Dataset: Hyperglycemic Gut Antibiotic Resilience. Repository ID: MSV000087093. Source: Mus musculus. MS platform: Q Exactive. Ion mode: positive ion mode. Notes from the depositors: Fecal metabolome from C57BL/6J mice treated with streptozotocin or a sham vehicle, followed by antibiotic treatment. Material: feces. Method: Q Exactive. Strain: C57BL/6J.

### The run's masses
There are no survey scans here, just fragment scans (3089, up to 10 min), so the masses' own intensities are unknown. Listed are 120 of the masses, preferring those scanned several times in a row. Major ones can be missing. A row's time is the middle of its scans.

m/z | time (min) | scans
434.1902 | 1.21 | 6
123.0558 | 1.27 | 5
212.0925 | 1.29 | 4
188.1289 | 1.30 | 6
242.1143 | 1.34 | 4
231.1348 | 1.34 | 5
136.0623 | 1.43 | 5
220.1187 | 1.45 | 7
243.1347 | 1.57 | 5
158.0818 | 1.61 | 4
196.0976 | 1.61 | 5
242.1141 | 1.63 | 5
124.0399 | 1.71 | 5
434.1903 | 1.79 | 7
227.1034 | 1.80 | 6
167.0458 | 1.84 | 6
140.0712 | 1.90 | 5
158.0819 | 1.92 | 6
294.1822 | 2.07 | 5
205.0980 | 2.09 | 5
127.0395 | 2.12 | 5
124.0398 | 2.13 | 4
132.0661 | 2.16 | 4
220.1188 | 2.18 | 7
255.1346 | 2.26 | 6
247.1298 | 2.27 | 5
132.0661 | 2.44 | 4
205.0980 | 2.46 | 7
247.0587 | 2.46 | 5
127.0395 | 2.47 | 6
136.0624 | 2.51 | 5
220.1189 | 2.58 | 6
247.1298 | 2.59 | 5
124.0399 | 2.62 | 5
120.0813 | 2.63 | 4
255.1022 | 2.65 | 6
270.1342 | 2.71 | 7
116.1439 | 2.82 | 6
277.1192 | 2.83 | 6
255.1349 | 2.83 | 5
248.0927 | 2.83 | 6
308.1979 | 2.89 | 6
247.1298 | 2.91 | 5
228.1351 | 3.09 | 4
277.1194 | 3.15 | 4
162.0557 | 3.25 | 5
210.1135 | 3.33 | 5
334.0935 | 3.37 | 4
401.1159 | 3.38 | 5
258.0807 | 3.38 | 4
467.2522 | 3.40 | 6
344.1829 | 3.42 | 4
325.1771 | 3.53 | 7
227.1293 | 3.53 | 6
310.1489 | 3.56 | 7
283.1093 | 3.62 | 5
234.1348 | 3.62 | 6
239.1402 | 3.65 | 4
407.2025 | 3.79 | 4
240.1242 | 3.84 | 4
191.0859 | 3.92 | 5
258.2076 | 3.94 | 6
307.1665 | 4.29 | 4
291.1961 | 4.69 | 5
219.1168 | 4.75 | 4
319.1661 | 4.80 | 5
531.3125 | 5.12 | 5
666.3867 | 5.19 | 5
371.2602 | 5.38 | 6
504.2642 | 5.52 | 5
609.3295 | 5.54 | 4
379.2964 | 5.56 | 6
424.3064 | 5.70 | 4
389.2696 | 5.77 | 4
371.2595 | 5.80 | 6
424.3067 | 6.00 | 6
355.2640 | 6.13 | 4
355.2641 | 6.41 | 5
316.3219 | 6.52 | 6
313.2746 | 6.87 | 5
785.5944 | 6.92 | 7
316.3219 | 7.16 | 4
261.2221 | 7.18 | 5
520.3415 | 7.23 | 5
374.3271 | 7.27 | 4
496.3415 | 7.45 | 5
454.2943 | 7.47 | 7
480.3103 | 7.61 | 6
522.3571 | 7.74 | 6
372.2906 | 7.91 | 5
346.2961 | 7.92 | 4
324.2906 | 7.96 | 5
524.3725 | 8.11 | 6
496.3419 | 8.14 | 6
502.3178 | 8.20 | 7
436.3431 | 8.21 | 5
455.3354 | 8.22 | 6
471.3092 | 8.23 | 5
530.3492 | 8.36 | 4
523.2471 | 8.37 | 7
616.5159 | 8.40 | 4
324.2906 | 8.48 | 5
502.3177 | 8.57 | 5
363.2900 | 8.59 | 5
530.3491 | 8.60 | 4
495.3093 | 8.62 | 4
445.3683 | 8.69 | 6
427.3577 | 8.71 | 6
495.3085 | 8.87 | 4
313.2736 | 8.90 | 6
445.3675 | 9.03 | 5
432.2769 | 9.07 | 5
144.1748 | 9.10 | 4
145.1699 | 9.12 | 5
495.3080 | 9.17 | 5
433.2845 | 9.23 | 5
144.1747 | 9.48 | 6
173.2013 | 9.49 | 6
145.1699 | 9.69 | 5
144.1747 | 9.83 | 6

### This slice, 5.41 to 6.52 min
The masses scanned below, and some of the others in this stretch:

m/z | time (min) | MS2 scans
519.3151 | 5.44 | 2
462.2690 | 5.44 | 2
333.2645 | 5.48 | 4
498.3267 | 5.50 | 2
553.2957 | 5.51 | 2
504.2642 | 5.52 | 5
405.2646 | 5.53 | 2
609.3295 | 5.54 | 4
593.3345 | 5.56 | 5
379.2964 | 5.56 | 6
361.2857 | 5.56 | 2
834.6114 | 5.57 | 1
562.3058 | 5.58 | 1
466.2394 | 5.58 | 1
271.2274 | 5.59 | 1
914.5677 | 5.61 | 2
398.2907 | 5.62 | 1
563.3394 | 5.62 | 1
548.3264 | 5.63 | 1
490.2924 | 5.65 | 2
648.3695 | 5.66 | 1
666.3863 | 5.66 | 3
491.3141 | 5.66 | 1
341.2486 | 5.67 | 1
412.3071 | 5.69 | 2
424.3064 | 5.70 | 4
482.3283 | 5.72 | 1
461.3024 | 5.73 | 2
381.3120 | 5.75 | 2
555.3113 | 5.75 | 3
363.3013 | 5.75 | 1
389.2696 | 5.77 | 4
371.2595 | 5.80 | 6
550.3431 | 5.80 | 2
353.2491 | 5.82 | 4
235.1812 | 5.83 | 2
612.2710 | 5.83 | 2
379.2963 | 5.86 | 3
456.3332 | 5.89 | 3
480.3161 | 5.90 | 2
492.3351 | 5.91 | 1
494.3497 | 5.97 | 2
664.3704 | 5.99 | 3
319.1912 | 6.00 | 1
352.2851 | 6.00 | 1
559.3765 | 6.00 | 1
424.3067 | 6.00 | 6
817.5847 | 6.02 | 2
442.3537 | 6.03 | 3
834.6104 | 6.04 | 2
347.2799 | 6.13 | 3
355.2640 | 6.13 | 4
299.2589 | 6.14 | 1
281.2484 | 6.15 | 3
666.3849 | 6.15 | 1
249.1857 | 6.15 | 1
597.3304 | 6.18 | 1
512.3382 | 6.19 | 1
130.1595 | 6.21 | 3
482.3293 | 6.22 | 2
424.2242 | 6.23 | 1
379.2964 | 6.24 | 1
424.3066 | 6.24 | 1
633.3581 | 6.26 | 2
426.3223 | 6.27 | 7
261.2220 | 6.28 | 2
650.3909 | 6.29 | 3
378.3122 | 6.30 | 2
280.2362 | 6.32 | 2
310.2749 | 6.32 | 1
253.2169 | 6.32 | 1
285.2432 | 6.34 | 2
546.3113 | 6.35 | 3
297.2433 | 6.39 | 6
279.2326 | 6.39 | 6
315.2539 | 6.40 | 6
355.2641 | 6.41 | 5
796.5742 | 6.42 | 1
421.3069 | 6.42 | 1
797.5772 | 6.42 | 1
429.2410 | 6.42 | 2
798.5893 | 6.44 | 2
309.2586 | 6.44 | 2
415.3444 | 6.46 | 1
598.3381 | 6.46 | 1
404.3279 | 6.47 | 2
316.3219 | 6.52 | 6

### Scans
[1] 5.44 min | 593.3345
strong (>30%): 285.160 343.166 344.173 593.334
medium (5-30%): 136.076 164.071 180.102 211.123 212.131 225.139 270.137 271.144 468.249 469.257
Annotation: C33H45N4O6+; most likely C33H44N4O6 as [M+H]+. No structure assigned. Class: Tetrapyrroles and derivatives.
Chance of each structure for C33H44N4O6 [M+H]+:
  CCC1=C(C)C(CC2=NC(=Cc3[nH]c(CC4NC(=O)C(C)C4CC)c(C)c3CCC(=O)O)C(CCC(=O)O)=C2C)NC1=O (in silico) 0.17
  not listed 0.83
Fragment ions:
  593.334: C33H45N4O6+ (precursor)
  468.249: C26H34N3O5+
  344.173: C19H24N2O4+•
  343.166: C19H23N2O4+
  285.160: C17H21N2O2+
  271.144: C16H19N2O2+
  225.139: C15H17N2+
  212.131: C14H16N2+•
  211.123: C14H15N2+
  180.102: C10H14NO2+
  164.071: C9H10NO2+
  136.076: C8H10NO+

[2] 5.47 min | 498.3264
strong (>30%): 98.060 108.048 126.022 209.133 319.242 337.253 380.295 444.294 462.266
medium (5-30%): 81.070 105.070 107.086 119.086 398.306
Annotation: [M+H]+ of C27H47NO5S; best candidate, uncertain: CC(CCC(=O)NCCS(C)=O)C1CCC2C3C(O)CC4CC(O)CCC4(C)C3CC(O)C12C. Class: Steroids and steroid derivatives.
Chance of each structure for C27H47NO5S [M+H]+:
  CC(CCC(=O)NCCS(C)=O)C1CCC2C3C(O)CC4CC(O)CCC4(C)C3CC(O)C12C 0.58
  not listed 0.42
Fragment ions:
  444.294: C27H42NO2S+ loss of 3 H2O
  398.306: C26H40NO2+
  380.295: C26H38NO+
  337.253: C24H33O+
  319.242: C24H31+
  209.133: C16H17+
  126.022: C2H8NO3S+
  119.086: C9H11+
  108.048: C3H10NOS+
  107.086: C8H11+
  105.070: C8H9+
  98.060: C5H8NO+
  81.070: C6H9+

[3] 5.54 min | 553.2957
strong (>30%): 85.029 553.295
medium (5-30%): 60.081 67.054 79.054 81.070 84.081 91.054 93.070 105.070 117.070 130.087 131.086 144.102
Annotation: Candidate ion formulas, none certain: C28H45N2O7S+ 0.20. Small ions: 131.086 C10H11+, 117.070 C9H9+, 105.070 C8H9+, 93.070 C7H9+, 91.054 C7H7+, 85.029 C4H5O2+, 84.081 C5H10N+, 81.070 C6H9+, 79.054 C6H7+, 67.054 C5H7+, 60.081 C3H10N+. Commonly read as 85.029 (the acylcarnitine marker), though other structures fit.

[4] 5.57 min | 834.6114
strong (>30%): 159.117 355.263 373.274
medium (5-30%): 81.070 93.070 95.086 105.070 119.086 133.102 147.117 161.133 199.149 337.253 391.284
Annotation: [2M+NH4]+ of C24H40O5; best candidate, uncertain: cholic acid, CC(CCC(=O)O)C1CCC2C3C(O)CC4CC(O)CCC4(C)C3CC(O)C12C. Class: Steroids and steroid derivatives. This ion alone may not settle the call.
Fragment ions:
  391.284: C24H39O4+
  373.274: C24H37O3+
  355.263: C24H35O2+
  337.253: C24H33O+
  199.149: C15H19+
  161.133: C12H17+
  159.117: C12H15+
  147.117: C11H15+
  133.102: C10H13+
  119.086: C9H11+
  105.070: C8H9+
  95.086: C7H11+
  93.070: C7H9+
  81.070: C6H9+

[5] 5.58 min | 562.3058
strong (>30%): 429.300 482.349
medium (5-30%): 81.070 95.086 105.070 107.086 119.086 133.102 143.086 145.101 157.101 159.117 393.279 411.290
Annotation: Tentative composition C27H48NO9S+.
Fragment ions:
  482.349: C27H48NO6+ loss of SO3
  159.117: C12H15+
  157.101: C12H13+
  145.101: C11H13+
  143.086: C11H11+
  133.102: C10H13+
  119.086: C9H11+
  107.086: C8H11+
  105.070: C8H9+
  95.086: C7H11+
  81.070: C6H9+

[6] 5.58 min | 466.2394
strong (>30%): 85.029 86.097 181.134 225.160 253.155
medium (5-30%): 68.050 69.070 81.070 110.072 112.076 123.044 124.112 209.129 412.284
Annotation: Small ions: 124.112 C8H14N+, 123.044 C7H7O2+, 112.076 C6H10NO+, 86.097 C5H12N+, 85.029 C4H5O2+, 81.070 C6H9+, 69.070 C5H9+, 68.050 C4H6N+. Commonly read as 86.097 (leucine or isoleucine immonium), though other structures fit.

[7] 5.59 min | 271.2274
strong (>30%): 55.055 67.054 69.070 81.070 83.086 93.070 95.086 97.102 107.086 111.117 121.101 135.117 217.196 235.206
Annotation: Composition C16H31O3+; not identified further. Class: Fatty Acyls.
Fragment ions:
  235.206: C16H27O+ loss of 2 H2O
  217.196: C16H25+ loss of 3 H2O
  135.117: C10H15+
  111.117: C8H15+
  107.086: C8H11+
  97.102: C7H13+
  95.086: C7H11+
  93.070: C7H9+
  83.086: C6H11+
  81.070: C6H9+
  69.070: C5H9+
  67.054: C5H7+
  55.055: C4H7+

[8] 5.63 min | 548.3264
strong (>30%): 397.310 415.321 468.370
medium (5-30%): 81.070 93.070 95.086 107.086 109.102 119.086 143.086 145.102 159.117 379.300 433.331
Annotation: Composition C27H50NO8S+; not identified further. Class: Steroids and steroid derivatives.
Fragment ions:
  468.370: C27H50NO5+ loss of SO3
  159.117: C12H15+
  145.102: C11H13+
  143.086: C11H11+
  119.086: C9H11+
  109.102: C8H13+
  107.086: C8H11+
  95.086: C7H11+
  93.070: C7H9+
  81.070: C6H9+

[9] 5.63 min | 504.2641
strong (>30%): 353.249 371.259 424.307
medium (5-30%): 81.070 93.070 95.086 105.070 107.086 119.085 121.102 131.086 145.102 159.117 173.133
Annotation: Composition C24H42NO8S+; not identified further. Class: Steroids and steroid derivatives.
Fragment ions:
  424.307: C24H42NO5+ loss of SO3
  173.133: C13H17+
  159.117: C12H15+
  145.102: C11H13+
  131.086: C10H11+
  119.085: C9H11+
  107.086: C8H11+
  105.070: C8H9+
  95.086: C7H11+
  93.070: C7H9+
  81.070: C6H9+

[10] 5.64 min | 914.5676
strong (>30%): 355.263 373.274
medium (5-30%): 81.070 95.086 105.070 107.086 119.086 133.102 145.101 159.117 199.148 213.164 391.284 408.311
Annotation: Small ions: 159.117 C12H15+, 145.101 C11H13+, 133.102 C10H13+, 119.086 C9H11+, 107.086 C8H11+, 105.070 C8H9+, 95.086 C7H11+, 81.070 C6H9+.

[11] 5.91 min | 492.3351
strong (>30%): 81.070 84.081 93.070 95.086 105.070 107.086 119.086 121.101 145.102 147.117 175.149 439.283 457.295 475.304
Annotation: Tentative composition C28H46NO6+.
Fragment ions:
  475.304: C28H43O6+ loss of NH3
  457.295: C28H41O5+ loss of H2O + NH3
  175.149: C13H19+
  147.117: C11H15+
  145.102: C11H13+
  119.086: C9H11+
  107.086: C8H11+
  105.070: C8H9+
  95.086: C7H11+
  93.070: C7H9+
  84.081: C5H10N+
  81.070: C6H9+

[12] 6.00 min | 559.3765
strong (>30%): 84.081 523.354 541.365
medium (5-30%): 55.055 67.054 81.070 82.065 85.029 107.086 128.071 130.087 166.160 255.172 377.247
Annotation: Tentative composition C32H51N2O6+.
Fragment ions:
  541.365: C32H49N2O5+ loss of H2O
  523.354: C32H47N2O4+ loss of 2 H2O
  255.172: C13H23N2O3+
  166.160: C11H20N+
  130.087: C6H12NO2+
  128.071: C6H10NO2+
  107.086: C8H11+
  85.029: C4H5O2+
  84.081: C5H10N+
  82.065: C5H8N+
  81.070: C6H9+
  67.054: C5H7+
  55.055: C4H7+

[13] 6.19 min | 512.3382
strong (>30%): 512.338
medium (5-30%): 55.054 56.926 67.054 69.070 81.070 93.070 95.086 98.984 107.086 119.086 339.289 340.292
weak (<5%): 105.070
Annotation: Candidate ion formulas, none certain: C31H46NO5+ 0.71; C24H51NO8P+ 0.13. Under C31H46NO5+: fragment formulas: 339.289 C21H39O3+, 119.086 C9H11+, 107.086 C8H11+, 105.070 C8H9+, 95.086 C7H11+, 93.070 C7H9+, 81.070 C6H9+, 69.070 C5H9+, 67.054 C5H7+, 55.054 C4H7+.

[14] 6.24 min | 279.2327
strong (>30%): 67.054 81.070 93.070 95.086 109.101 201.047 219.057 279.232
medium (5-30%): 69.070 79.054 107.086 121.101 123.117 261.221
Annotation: Composition C18H31O2+; not identified further. May be an in-source fragment.
Fragment ions:
  279.232: C18H31O2+ (precursor)
  261.221: C18H29O+ loss of H2O
  123.117: C9H15+
  109.101: C8H13+
  107.086: C8H11+
  95.086: C7H11+
  93.070: C7H9+
  81.070: C6H9+
  79.054: C6H7+
  69.070: C5H9+
  67.054: C5H7+

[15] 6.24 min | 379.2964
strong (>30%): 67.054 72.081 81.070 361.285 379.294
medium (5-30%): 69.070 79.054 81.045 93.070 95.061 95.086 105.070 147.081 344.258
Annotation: C22H39N2O3+; most likely C22H38N2O3 as [M+H]+. No structure assigned.
Fragment ions:
  379.294: C22H39N2O3+ (precursor)
  361.285: C22H37N2O2+ loss of H2O
  344.258: C22H34NO2+ loss of H2O + NH3
  147.081: C10H11O+
  105.070: C8H9+
  95.086: C7H11+
  95.061: C5H7N2+
  93.070: C7H9+
  81.070: C6H9+
  81.045: C4H5N2+
  79.054: C6H7+
  72.081: C4H10N+
  69.070: C5H9+
  67.054: C5H7+

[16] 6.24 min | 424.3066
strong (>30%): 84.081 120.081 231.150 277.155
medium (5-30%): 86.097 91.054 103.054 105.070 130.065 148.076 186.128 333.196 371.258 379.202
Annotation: Composition C24H42NO5+; not identified further.
Fragment ions:
  371.258: C24H35O3+ loss of 2 H2O + NH3
  186.128: C13H16N+
  105.070: C8H9+
  103.054: C8H7+
  91.054: C7H7+

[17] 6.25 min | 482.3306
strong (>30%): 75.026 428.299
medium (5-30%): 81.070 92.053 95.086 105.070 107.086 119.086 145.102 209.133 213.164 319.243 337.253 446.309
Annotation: C27H48NO4S+; most likely C27H47NO4S as [M+H]+. No structure assigned. Class: Steroids and steroid derivatives.
Chance of each structure for C27H47NO4S [M+H]+:
  CSCCNC(=O)CCC(C)C1CCC2C3C(O)CC4CC(O)CCC4(C)C3CC(O)C12C 0.45
  CSCCNC(=O)CCC(C)C1CCC2C3C(O)C(O)C4CC(O)CCC4(C)C3CCC12C 0.14
  CSCCNC(=O)CCC(C)C1C(O)CC2C3C(O)CC4CC(O)CCC4(C)C3CCC21C (in silico) 0.03
  not listed 0.38
Fragment ions:
  446.309: C27H44NO2S+ loss of 2 H2O
  428.299: C27H42NOS+ loss of 3 H2O
  337.253: C24H33O+
  319.243: C24H31+
  213.164: C16H21+
  209.133: C16H17+
  145.102: C11H13+
  119.086: C9H11+
  107.086: C8H11+
  105.070: C8H9+
  95.086: C7H11+
  92.053: C3H10NS+
  81.070: C6H9+
  75.026: C3H7S+

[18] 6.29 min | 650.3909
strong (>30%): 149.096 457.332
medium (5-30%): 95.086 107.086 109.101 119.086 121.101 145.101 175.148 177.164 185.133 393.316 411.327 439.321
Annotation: C35H56NO10+; most likely C35H52O10 as [M+NH4]+. No structure assigned.
Fragment ions:
  457.332: C29H45O4+
  439.321: C29H43O3+
  411.327: C28H43O2+
  393.316: C28H41O+
  185.133: C14H17+
  177.164: C13H21+
  175.148: C13H19+
  149.096: C10H13O+
  145.101: C11H13+
  119.086: C9H11+
  109.101: C8H13+
  107.086: C8H11+
  95.086: C7H11+

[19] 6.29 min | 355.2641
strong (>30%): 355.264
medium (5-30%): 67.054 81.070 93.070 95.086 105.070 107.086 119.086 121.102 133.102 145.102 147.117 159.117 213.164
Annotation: Composition C24H35O2+; not identified further. Class: Steroids and steroid derivatives. May be an in-source fragment.
Fragment ions:
  355.264: C24H35O2+ (precursor)
  213.164: C16H21+
  159.117: C12H15+
  147.117: C11H15+
  145.102: C11H13+
  133.102: C10H13+
  119.086: C9H11+
  107.086: C8H11+
  105.070: C8H9+
  95.086: C7H11+
  93.070: C7H9+
  81.070: C6H9+
  67.054: C5H7+

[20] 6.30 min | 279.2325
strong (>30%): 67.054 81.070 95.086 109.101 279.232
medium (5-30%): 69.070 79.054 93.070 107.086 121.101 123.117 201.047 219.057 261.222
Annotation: Composition C18H31O2+; not identified further. Class: Fatty Acyls. May be an in-source fragment.
Fragment ions:
  279.232: C18H31O2+ (precursor)
  261.222: C18H29O+ loss of H2O
  123.117: C9H15+
  109.101: C8H13+
  107.086: C8H11+
  95.086: C7H11+
  93.070: C7H9+
  81.070: C6H9+
  79.054: C6H7+
  69.070: C5H9+
  67.054: C5H7+

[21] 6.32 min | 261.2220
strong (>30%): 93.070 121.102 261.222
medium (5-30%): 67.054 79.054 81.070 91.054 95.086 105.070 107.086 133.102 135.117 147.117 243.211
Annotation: Composition C18H29O+; not identified further.
Fragment ions:
  261.222: C18H29O+ (precursor)
  243.211: C18H27+ loss of H2O
  147.117: C11H15+
  135.117: C10H15+
  133.102: C10H13+
  107.086: C8H11+
  105.070: C8H9+
  95.086: C7H11+
  93.070: C7H9+
  91.054: C7H7+
  81.070: C6H9+
  79.054: C6H7+
  67.054: C5H7+

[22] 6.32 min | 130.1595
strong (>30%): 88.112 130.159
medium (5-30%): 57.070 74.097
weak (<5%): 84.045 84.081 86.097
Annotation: Composition C8H20N+; not identified further. Class: Organonitrogen compounds.
Fragment ions:
  130.159: C8H20N+ (precursor)
  88.112: C5H14N+ loss of C3H6
  86.097: C5H12N+ loss of C3H8
  74.097: C4H12N+ loss of C4H8
  57.070: C4H9+ loss of C4H11N

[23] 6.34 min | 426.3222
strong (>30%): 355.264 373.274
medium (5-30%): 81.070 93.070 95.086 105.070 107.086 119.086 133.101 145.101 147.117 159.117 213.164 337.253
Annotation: [M+NH4]+, C24H40O5, CC(CCC(=O)O)C1CCC2C3C(O)CC4CC(O)CCC4(C)C3CC(O)C12C, cholic acid [level 2]. Compound class: Lipids and lipid-like molecules / Steroids and steroid derivatives.
Fragment ions:
  373.274: C24H37O3+ loss of 2 H2O + NH3
  355.264: C24H35O2+
  337.253: C24H33O+
  213.164: C16H21+
  159.117: C12H15+
  147.117: C11H15+
  145.101: C11H13+
  133.101: C10H13+
  119.086: C9H11+
  107.086: C8H11+
  105.070: C8H9+
  95.086: C7H11+
  93.070: C7H9+
  81.070: C6H9+

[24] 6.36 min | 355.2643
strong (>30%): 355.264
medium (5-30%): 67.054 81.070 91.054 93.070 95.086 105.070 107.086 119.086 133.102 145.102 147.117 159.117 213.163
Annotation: Composition C24H35O2+; not identified further. Class: Steroids and steroid derivatives. May be an in-source fragment.
Fragment ions:
  355.264: C24H35O2+ (precursor)
  213.163: C16H21+
  159.117: C12H15+
  147.117: C11H15+
  145.102: C11H13+
  133.102: C10H13+
  119.086: C9H11+
  107.086: C8H11+
  105.070: C8H9+
  95.086: C7H11+
  93.070: C7H9+
  91.054: C7H7+
  81.070: C6H9+
  67.054: C5H7+

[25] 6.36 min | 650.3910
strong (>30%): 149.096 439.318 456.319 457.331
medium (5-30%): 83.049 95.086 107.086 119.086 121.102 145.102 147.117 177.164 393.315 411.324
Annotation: Composition C35H56NO10+; not identified further.
Fragment ions:
  457.331: C29H45O4+
  456.319: C21H46NO9+
  393.315: C28H41O+
  177.164: C13H21+
  149.096: C10H13O+
  147.117: C11H15+
  145.102: C11H13+
  119.086: C9H11+
  107.086: C8H11+
  95.086: C7H11+
  83.049: C5H7O+

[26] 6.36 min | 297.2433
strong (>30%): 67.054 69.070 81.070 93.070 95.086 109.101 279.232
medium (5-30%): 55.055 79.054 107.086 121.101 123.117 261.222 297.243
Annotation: Composition C18H33O3+; not identified further.
Fragment ions:
  297.243: C18H33O3+ (precursor)
  279.232: C18H31O2+ loss of H2O
  261.222: C18H29O+ loss of 2 H2O
  123.117: C9H15+
  109.101: C8H13+
  107.086: C8H11+
  95.086: C7H11+
  93.070: C7H9+
  81.070: C6H9+
  79.054: C6H7+
  69.070: C5H9+
  67.054: C5H7+
  55.055: C4H7+

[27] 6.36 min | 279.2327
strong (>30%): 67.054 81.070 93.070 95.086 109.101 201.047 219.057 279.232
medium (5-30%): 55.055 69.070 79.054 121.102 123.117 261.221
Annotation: Composition C18H31O2+; not identified further.
Fragment ions:
  279.232: C18H31O2+ (precursor)
  261.221: C18H29O+ loss of H2O
  123.117: C9H15+
  109.101: C8H13+
  95.086: C7H11+
  93.070: C7H9+
  81.070: C6H9+
  79.054: C6H7+
  69.070: C5H9+
  67.054: C5H7+
  55.055: C4H7+

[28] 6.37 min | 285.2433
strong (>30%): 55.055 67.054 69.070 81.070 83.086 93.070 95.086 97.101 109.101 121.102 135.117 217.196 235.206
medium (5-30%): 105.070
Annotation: Level 3: related to the [M+H]+ ion of Methyl 12-hydroxyoctadecanoate, CCCCCCC(O)CCCCCCCCCCC(=O)OC, with -C2H6 (-30.0470 Da). Ion C17H33O3+, neutral C17H32O3. The link is tentative.
Fragment ions:
  235.206: C16H27O+
  217.196: C16H25+
  135.117: C10H15+
  109.101: C8H13+
  105.070: C8H9+
  97.101: C7H13+
  95.086: C7H11+
  93.070: C7H9+
  83.086: C6H11+
  81.070: C6H9+
  69.070: C5H9+
  67.054: C5H7+
  55.055: C4H7+

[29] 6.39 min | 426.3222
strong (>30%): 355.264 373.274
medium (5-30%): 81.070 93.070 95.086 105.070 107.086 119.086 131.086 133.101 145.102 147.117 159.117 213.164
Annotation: C24H40O5, seen as [M+NH4]+. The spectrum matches cholic acid, C12(C)CCC(O)CC1CC(O)C1C2CC(O)C2(C)C(C(C)CCC(=O)O)CCC12 (MSI level 2). Compound class: Lipids and lipid-like molecules / Steroids and steroid derivatives.
Fragment ions:
  373.274: C24H37O3+ loss of 2 H2O + NH3
  355.264: C24H35O2+
  213.164: C16H21+
  159.117: C12H15+
  147.117: C11H15+
  145.102: C11H13+
  133.101: C10H13+
  131.086: C10H11+
  119.086: C9H11+
  107.086: C8H11+
  105.070: C8H9+
  95.086: C7H11+
  93.070: C7H9+
  81.070: C6H9+

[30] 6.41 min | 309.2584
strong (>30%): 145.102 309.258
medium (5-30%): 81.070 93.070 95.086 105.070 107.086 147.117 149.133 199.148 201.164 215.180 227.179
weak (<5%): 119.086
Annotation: Composition C23H33+; not identified further. May be an in-source fragment.
Fragment ions:
  309.258: C23H33+ (precursor)
  227.179: C17H23+ loss of C6H10
  215.180: C16H23+ loss of C7H10
  201.164: C15H21+
  199.148: C15H19+
  149.133: C11H17+
  147.117: C11H15+
  145.102: C11H13+
  119.086: C9H11+
  107.086: C8H11+
  105.070: C8H9+
  95.086: C7H11+
  93.070: C7H9+
  81.070: C6H9+

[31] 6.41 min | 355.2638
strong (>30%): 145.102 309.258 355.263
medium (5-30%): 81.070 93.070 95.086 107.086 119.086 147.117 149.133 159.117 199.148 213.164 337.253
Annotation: Composition C24H35O2+; not identified further. Class: Steroids and steroid derivatives. May be an in-source fragment.
Fragment ions:
  355.263: C24H35O2+ (precursor)
  337.253: C24H33O+ loss of H2O
  309.258: C23H33+ loss of CH2O2
  213.164: C16H21+
  199.148: C15H19+
  159.117: C12H15+
  149.133: C11H17+
  147.117: C11H15+
  145.102: C11H13+
  119.086: C9H11+
  107.086: C8H11+
  95.086: C7H11+
  93.070: C7H9+
  81.070: C6H9+

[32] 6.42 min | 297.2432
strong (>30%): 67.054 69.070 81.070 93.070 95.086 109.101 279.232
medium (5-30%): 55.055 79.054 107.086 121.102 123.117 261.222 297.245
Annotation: Composition C18H33O3+; not identified further.
Fragment ions:
  297.245: C18H33O3+ (precursor)
  279.232: C18H31O2+ loss of H2O
  261.222: C18H29O+ loss of 2 H2O
  123.117: C9H15+
  109.101: C8H13+
  107.086: C8H11+
  95.086: C7H11+
  93.070: C7H9+
  81.070: C6H9+
  79.054: C6H7+
  69.070: C5H9+
  67.054: C5H7+
  55.055: C4H7+

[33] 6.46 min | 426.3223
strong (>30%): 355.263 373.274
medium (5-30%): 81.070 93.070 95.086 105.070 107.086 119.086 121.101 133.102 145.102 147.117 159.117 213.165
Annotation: Level 2: cholic acid | C24H40O5 | [M+NH4]+ | CC(CCC(=O)O)C1CCC2C3C(O)CC4CC(O)CCC4(C)C3CC(O)C12C. Compound class: Lipids and lipid-like molecules > Steroids and steroid derivatives.
Fragment ions:
  373.274: C24H37O3+ loss of 2 H2O + NH3
  355.263: C24H35O2+
  213.165: C16H21+
  159.117: C12H15+
  147.117: C11H15+
  145.102: C11H13+
  133.102: C10H13+
  119.086: C9H11+
  107.086: C8H11+
  105.070: C8H9+
  95.086: C7H11+
  93.070: C7H9+
  81.070: C6H9+

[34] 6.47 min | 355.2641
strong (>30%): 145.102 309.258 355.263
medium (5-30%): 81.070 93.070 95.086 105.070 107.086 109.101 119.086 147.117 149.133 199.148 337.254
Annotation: Composition C24H35O2+; not identified further. Class: Steroids and steroid derivatives. May be an in-source fragment.
Fragment ions:
  355.263: C24H35O2+ (precursor)
  337.254: C24H33O+ loss of H2O
  309.258: C23H33+ loss of CH2O2
  199.148: C15H19+
  149.133: C11H17+
  147.117: C11H15+
  145.102: C11H13+
  119.086: C9H11+
  109.101: C8H13+
  107.086: C8H11+
  105.070: C8H9+
  95.086: C7H11+
  93.070: C7H9+
  81.070: C6H9+

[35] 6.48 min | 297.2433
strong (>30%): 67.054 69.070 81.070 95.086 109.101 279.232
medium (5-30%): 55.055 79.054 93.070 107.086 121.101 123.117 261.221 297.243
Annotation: Composition C18H33O3+; not identified further.
Fragment ions:
  297.243: C18H33O3+ (precursor)
  279.232: C18H31O2+ loss of H2O
  261.221: C18H29O+ loss of 2 H2O
  123.117: C9H15+
  109.101: C8H13+
  107.086: C8H11+
  95.086: C7H11+
  93.070: C7H9+
  81.070: C6H9+
  79.054: C6H7+
  69.070: C5H9+
  67.054: C5H7+
  55.055: C4H7+

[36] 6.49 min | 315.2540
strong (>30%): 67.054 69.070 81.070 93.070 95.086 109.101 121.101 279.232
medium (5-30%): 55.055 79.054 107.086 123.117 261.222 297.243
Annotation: Composition C18H35O4+; not identified further. Class: Fatty Acyls.
Fragment ions:
  297.243: C18H33O3+ loss of H2O
  279.232: C18H31O2+ loss of 2 H2O
  261.222: C18H29O+ loss of 3 H2O
  123.117: C9H15+
  109.101: C8H13+
  107.086: C8H11+
  95.086: C7H11+
  93.070: C7H9+
  81.070: C6H9+
  79.054: C6H7+
  69.070: C5H9+
  67.054: C5H7+
  55.055: C4H7+

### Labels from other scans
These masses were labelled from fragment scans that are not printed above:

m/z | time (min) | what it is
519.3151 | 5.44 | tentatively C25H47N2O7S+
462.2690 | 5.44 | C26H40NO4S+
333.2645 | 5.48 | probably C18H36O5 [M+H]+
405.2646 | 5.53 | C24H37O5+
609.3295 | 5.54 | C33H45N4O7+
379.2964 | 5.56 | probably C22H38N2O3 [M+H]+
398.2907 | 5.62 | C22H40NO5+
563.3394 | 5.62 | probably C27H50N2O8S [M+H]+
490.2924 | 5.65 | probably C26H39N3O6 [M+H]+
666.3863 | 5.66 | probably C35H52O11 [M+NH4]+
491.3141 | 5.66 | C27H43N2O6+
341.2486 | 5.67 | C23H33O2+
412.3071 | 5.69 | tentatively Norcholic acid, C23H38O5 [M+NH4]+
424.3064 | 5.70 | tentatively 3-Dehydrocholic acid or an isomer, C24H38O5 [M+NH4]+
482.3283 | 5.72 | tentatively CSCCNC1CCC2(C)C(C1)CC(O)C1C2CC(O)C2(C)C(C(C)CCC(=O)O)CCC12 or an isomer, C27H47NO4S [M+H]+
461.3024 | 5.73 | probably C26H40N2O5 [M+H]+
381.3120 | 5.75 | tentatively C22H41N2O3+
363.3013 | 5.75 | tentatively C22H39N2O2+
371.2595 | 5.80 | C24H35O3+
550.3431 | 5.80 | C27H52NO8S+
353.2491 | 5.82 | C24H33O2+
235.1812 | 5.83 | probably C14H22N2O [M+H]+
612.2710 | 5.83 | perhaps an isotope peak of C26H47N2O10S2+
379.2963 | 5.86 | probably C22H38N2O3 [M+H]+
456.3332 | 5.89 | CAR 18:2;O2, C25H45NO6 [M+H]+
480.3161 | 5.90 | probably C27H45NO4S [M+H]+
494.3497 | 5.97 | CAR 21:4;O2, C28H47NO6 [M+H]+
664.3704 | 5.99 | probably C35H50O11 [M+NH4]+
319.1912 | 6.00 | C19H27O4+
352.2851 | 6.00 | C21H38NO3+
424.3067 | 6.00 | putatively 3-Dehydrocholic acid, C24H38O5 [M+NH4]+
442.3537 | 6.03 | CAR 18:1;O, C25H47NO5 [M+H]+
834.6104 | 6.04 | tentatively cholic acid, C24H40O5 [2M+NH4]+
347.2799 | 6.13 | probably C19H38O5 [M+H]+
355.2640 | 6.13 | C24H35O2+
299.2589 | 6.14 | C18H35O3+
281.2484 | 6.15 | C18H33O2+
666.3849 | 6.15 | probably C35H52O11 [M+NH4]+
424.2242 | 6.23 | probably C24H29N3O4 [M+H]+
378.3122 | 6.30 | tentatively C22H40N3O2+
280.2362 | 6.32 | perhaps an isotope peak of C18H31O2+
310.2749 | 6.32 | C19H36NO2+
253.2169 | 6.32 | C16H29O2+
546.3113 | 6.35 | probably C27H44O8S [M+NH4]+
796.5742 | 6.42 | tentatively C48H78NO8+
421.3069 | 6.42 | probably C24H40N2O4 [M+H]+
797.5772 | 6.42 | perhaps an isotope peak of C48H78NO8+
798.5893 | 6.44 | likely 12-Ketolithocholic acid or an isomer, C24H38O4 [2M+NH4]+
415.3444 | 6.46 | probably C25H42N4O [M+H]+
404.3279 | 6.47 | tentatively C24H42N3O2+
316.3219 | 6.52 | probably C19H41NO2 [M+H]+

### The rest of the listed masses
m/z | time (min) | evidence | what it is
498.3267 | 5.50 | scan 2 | tentatively CC(CCC(=O)NCCS(C)=O)C1CCC2C3C(O)CC4CC(O)CCC4(C)C3CC(O)C12C, C27H47NO5S [M+H]+
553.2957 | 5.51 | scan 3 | not assigned
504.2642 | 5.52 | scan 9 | C24H42NO8S+
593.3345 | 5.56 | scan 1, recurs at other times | probably C33H44N4O6 [M+H]+ (perhaps background, or a peak's tail)
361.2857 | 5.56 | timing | probably [M+H-H2O]+ of the molecule that gives 379.2964 (C22H38N2O3)
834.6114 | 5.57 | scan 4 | tentatively cholic acid, C24H40O5 [2M+NH4]+
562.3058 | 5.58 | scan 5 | tentatively C27H48NO9S+
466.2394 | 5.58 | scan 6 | not assigned
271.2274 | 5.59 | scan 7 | C16H31O3+
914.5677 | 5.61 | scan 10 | not assigned
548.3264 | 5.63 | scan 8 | C27H50NO8S+
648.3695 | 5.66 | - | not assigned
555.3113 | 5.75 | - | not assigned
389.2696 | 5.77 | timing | probably [M+H-H2O]+ of the molecule that gives 424.3064 (tentatively 3-Dehydrocholic acid or an isomer)
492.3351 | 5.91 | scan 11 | tentatively C28H46NO6+
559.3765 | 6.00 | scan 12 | tentatively C32H51N2O6+
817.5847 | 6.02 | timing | probably [2M+H]+ of the molecule that gives 834.6104 (tentatively cholic acid)
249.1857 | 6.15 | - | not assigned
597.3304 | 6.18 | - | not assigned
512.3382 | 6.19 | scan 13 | not assigned
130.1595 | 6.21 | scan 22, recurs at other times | C8H20N+ (perhaps background, or a peak's tail)
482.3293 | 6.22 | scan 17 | probably C27H47NO4S [M+H]+
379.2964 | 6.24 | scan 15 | probably C22H38N2O3 [M+H]+
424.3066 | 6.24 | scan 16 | C24H42NO5+
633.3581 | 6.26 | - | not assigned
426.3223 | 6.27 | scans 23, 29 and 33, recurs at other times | putatively cholic acid, C24H40O5 [M+NH4]+ (perhaps background, or a peak's tail)
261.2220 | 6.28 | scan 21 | C18H29O+
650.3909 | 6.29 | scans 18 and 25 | probably C35H52O10 [M+NH4]+
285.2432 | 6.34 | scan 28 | probably C17H32O3 [M+H]+
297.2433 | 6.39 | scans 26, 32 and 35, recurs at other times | C18H33O3+ (perhaps background, or a peak's tail)
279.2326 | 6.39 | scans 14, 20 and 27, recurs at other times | C18H31O2+ (perhaps background, or a peak's tail)
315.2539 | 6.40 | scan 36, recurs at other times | C18H35O4+ (perhaps background, or a peak's tail)
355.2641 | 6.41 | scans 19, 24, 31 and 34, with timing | probably [M+H-2H2O]+ of the molecule that gives 798.5893 (likely 12-Ketolithocholic acid or an isomer)
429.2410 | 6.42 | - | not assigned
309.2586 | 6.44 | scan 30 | probably C23H33+
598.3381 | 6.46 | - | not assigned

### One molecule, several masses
- At 5.56 min, 2 masses probably come from one molecule, C22H38N2O3: 379.2964 [M+H]+ and 361.2857 [M+H-H2O]+.
- At 5.70 min, 2 masses probably come from one molecule, tentatively 3-Dehydrocholic acid or an isomer (C24H38O5): 424.3064 [M+NH4]+ and 389.2696 [M+H-H2O]+.
- At 6.04 min, 2 masses probably come from one molecule, tentatively cholic acid (C24H40O5): 834.6104 [2M+NH4]+ and 817.5847 [2M+H]+.
- At 6.44 min, 2 masses probably come from one molecule, likely 12-Ketolithocholic acid or an isomer (C24H38O4): 798.5893 [2M+NH4]+ and 355.2641 [M+H-2H2O]+.